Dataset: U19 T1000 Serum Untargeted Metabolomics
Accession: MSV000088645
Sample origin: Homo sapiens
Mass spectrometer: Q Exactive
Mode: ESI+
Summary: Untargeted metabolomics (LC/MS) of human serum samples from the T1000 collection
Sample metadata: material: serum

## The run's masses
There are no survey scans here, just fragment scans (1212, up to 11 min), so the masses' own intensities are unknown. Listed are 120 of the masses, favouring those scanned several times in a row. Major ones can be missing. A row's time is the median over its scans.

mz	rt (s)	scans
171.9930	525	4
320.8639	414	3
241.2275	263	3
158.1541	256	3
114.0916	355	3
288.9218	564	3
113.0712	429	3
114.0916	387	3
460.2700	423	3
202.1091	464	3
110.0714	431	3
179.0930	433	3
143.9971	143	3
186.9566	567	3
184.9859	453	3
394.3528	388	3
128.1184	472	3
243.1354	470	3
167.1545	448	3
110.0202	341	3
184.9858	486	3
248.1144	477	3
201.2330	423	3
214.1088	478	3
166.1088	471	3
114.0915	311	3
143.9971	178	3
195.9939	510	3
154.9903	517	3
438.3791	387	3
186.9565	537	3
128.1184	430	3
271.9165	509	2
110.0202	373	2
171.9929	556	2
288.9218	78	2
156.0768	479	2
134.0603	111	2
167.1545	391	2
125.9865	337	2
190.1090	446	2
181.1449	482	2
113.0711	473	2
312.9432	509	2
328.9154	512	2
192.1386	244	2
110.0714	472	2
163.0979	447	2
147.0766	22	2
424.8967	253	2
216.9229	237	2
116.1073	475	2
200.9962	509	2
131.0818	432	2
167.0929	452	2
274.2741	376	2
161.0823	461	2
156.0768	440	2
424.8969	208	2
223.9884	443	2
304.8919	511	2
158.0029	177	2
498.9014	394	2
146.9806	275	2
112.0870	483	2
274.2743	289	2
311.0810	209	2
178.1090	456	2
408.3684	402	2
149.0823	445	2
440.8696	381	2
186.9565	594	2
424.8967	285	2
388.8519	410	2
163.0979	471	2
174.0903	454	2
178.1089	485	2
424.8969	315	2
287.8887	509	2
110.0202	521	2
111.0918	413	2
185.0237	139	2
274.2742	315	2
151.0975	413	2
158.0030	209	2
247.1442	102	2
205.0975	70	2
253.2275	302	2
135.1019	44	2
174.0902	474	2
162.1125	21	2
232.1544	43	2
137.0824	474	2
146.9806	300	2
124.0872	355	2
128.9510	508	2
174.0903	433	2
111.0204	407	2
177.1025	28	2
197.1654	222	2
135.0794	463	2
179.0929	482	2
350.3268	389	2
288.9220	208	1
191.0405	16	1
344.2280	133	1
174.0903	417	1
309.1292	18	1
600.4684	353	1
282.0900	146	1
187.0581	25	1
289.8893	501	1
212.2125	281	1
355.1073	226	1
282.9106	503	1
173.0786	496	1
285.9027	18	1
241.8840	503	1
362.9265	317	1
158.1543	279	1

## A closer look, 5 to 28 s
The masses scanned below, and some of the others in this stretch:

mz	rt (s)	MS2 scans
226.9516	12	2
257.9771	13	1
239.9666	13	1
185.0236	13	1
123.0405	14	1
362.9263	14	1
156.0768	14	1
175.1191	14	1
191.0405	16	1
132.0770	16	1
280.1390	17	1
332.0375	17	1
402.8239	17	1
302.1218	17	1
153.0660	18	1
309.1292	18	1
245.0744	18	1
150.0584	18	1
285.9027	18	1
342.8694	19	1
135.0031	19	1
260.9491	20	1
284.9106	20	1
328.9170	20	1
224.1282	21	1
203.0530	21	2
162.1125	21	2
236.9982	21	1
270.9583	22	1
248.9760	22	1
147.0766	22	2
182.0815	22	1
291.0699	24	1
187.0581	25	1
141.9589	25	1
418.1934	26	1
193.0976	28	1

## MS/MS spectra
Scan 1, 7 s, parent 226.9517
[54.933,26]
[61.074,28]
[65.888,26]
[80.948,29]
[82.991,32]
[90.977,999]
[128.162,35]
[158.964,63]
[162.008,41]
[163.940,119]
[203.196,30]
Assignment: Likely salt cluster ion. Estimated probability 0.80.

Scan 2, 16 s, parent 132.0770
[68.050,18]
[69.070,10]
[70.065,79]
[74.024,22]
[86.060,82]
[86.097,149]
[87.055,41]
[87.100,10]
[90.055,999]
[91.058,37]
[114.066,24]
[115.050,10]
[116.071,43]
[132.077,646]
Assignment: Likely Creatine, CN(CC(=O)O)C(=N)N (C4H9N3O2, [M+H]+). Estimated probability 0.89. Likely class: Carboxylic acids and derivatives.
Peak assignments: 87.055 C3H7N2O+ loss of CH3NO; 90.055 C3H8NO2+ loss of CH2N2; 132.077 C4H10N3O2+ (precursor)
Structure candidates for C4H9N3O2 [M+H]+, most likely first: Creatine, CN(CC(=O)O)C(=N)N 0.89; something else 0.11

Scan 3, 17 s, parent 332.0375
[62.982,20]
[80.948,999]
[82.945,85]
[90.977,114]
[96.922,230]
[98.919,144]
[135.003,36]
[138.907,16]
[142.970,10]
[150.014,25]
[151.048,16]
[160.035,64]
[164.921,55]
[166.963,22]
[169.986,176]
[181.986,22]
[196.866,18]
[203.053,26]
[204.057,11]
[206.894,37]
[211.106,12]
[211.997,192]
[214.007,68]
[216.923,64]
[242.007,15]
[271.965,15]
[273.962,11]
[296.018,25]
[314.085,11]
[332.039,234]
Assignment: Likely inorganic or metal-containing ion. Estimated probability 0.65.

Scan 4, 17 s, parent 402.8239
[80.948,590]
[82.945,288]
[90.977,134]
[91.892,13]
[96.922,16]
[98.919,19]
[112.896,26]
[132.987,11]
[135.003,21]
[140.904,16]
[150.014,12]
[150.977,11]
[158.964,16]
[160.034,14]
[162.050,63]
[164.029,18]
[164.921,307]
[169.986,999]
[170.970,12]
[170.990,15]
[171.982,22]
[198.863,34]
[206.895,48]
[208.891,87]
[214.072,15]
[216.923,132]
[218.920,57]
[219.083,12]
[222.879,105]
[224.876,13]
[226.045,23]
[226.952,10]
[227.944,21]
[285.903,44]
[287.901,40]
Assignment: Likely inorganic or metal-containing ion. Estimated probability 0.80.

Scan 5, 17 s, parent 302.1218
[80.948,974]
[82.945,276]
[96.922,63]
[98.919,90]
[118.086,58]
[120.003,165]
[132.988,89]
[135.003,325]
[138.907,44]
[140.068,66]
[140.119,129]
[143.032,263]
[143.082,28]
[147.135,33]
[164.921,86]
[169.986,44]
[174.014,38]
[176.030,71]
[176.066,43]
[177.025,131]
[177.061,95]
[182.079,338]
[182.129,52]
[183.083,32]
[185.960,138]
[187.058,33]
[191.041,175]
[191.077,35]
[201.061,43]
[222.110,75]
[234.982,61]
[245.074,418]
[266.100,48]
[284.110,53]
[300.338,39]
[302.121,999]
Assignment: Ion formula C11H21NNaO7+; adduct and structure open.

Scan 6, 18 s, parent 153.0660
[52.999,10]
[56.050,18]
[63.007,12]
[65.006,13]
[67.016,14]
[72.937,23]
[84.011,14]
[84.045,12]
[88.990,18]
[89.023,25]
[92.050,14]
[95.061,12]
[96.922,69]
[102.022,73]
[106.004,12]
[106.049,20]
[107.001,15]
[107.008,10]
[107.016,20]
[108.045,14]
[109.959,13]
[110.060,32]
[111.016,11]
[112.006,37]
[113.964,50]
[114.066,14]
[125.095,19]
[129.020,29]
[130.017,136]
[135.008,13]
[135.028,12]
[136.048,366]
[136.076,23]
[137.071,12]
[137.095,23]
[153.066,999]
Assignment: Ion C7H9N2O2+, likely [M+H]+ of C7H8N2O2; structure open.

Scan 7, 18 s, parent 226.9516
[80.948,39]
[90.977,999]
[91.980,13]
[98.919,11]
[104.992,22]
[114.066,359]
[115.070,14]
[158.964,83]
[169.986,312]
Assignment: Likely salt cluster ion. Estimated probability 0.80.

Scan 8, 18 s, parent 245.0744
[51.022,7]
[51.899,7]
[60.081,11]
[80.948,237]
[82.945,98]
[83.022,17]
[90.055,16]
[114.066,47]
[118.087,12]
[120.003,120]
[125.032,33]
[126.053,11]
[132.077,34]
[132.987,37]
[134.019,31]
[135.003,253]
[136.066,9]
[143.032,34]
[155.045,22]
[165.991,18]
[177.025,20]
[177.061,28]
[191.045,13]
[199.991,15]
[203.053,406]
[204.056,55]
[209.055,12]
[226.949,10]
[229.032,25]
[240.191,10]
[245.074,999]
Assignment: Ion formula probably C7H14N2NaO6+. Estimated probability 0.70.
Peak assignments: 125.032 C3H6N2NaO2+ loss of C4H8O4; 132.987 C2HN2O5+; 135.003 C2H3N2O5+ loss of C5H11NaO; 143.032 C4H8NaO4+ loss of C3H6N2O2; 155.045 C6H7N2O3+; 203.053 C6H12NaO6+ loss of CH2N2; 245.074 C7H14N2NaO6+ (precursor)
Structure candidates for C7H14N2O6 [M+Na]+, most likely first: NC(=O)NC1OC(CO)C(O)C(O)C1O 0.33; something else 0.67

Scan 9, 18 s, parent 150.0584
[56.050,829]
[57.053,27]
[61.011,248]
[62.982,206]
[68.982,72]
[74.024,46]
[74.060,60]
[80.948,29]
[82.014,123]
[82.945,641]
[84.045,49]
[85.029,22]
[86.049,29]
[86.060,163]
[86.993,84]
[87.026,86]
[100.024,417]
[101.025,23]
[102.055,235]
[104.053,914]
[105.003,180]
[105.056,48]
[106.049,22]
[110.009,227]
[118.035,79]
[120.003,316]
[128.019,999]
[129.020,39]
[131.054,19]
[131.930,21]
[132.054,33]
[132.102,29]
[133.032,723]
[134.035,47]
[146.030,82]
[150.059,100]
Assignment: Best structure, with high confidence: Methionine, CSCCC(N)C(=O)O (C5H11NO2S, [M+H]+). Estimated probability 0.94. Likely class: Carboxylic acids and derivatives.
Peak assignments: 56.050 C3H6N+ loss of C2H6O2S; 61.011 C2H5S+ loss of C3H7NO2; 74.024 C2H4NO2+ loss of C3H8S; 74.060 C3H8NO+ loss of C2H4OS; 84.045 C4H6NO+; 86.060 C4H8NO+ loss of CH4OS; 87.026 C4H7S+ loss of CH5NO2; 102.055 C4H8NO2+ loss of CH4S; 104.053 C4H10NS+ loss of CH2O2; 133.032 C5H9O2S+ loss of NH3; 150.059 C5H12NO2S+ (precursor)
Structure candidates for C5H11NO2S [M+H]+, most likely first: Methionine, CSCCC(N)C(=O)O 0.94; something else 0.06

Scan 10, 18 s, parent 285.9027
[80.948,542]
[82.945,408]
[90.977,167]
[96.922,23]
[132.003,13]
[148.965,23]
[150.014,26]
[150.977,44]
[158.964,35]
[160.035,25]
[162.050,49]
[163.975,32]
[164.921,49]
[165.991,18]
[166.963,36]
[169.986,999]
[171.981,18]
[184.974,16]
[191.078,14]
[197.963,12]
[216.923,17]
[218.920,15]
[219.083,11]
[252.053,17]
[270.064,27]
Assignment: Likely inorganic or metal-containing ion. Estimated probability 0.80.

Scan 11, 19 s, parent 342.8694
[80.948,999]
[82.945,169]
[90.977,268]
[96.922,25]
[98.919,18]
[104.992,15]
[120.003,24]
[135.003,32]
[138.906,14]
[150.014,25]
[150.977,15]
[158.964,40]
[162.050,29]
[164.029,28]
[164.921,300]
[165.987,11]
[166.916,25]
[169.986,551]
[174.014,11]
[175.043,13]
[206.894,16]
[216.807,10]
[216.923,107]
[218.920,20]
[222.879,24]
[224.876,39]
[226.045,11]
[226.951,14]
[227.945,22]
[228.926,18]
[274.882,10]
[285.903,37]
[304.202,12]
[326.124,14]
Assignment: Likely inorganic or metal-containing ion. Estimated probability 0.80.

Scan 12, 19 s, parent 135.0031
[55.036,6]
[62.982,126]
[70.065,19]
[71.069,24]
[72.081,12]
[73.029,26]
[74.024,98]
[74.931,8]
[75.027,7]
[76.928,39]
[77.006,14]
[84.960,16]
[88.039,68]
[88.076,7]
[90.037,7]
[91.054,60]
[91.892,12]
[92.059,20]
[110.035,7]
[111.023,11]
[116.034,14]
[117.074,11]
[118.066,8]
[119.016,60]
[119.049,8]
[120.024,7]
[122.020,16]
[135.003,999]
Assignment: Unassigned.

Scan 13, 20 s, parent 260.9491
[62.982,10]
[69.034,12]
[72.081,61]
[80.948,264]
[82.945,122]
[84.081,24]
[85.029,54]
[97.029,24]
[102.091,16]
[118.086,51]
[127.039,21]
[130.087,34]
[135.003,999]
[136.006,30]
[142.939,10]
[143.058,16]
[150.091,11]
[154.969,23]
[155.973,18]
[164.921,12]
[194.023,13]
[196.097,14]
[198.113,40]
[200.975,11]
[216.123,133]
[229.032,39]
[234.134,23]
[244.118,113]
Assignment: Not annotated.

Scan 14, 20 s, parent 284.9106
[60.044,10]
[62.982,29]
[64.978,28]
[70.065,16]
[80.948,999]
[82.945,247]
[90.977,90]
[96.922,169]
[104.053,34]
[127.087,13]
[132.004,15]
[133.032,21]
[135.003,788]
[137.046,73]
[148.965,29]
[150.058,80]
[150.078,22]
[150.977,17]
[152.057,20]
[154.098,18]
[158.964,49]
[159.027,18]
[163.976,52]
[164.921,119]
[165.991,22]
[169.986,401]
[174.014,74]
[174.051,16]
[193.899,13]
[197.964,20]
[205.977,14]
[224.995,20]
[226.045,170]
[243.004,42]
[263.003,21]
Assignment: Probably not a sample metabolite as such: salt cluster ion, C3H3O6ClNa5+. This scan alone may not settle the call. Estimated probability 0.90.

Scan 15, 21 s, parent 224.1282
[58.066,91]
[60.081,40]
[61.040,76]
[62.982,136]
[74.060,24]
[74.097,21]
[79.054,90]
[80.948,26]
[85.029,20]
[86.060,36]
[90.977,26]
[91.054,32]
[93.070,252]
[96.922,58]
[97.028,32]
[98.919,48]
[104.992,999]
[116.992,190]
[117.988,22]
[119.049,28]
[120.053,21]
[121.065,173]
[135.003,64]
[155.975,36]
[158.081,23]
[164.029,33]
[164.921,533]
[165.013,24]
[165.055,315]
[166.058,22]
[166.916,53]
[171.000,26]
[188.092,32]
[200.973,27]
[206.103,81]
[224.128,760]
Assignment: Ion formula probably C12H18NO3+. Some main peaks are unassigned, so the spectrum may be mixed.

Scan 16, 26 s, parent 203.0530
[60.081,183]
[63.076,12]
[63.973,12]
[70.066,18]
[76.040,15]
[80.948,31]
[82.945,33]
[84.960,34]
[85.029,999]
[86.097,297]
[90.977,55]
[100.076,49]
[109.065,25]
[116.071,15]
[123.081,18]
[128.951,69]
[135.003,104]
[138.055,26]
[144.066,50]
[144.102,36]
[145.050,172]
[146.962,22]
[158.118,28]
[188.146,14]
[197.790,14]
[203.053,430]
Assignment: No annotation.

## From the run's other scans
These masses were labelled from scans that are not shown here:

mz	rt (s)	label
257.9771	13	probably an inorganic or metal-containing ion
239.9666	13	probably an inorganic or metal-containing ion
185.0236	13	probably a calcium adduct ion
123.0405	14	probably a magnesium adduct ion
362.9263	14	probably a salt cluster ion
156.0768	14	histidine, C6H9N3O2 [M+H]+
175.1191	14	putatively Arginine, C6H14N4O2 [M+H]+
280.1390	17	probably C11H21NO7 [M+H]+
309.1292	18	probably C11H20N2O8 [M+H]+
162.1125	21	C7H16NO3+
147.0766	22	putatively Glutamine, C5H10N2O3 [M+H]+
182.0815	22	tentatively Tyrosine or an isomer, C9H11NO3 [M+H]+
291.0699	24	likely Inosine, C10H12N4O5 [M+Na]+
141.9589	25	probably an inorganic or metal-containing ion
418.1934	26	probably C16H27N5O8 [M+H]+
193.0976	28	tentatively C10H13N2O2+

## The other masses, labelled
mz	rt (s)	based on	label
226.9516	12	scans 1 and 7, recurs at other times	probably a salt cluster ion (perhaps background, or a peak's tail)
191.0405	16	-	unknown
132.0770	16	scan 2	likely Creatine, C4H9N3O2 [M+H]+
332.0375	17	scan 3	probably an inorganic or metal-containing ion
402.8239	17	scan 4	probably an inorganic or metal-containing ion
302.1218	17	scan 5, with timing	probably [M+Na]+ of the molecule that gives 280.1390 (C11H21NO7)
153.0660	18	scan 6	probably C7H8N2O2 [M+H]+
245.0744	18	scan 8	tentatively C7H14N2NaO6+
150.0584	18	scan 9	Methionine, C5H11NO2S [M+H]+
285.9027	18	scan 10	probably an inorganic or metal-containing ion
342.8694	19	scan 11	probably an inorganic or metal-containing ion
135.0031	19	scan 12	unknown
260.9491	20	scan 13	unknown
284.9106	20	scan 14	probably a salt cluster ion
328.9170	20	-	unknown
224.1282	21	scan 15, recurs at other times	tentatively C12H18NO3+ (the spectrum may be mixed) (perhaps background, or a peak's tail)
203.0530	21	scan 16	unknown
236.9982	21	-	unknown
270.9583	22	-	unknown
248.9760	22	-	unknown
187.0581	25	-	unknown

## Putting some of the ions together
- At 17 s, 2 masses probably come from one molecule, C11H21NO7: 280.1390 [M+H]+ and 302.1218 [M+Na]+.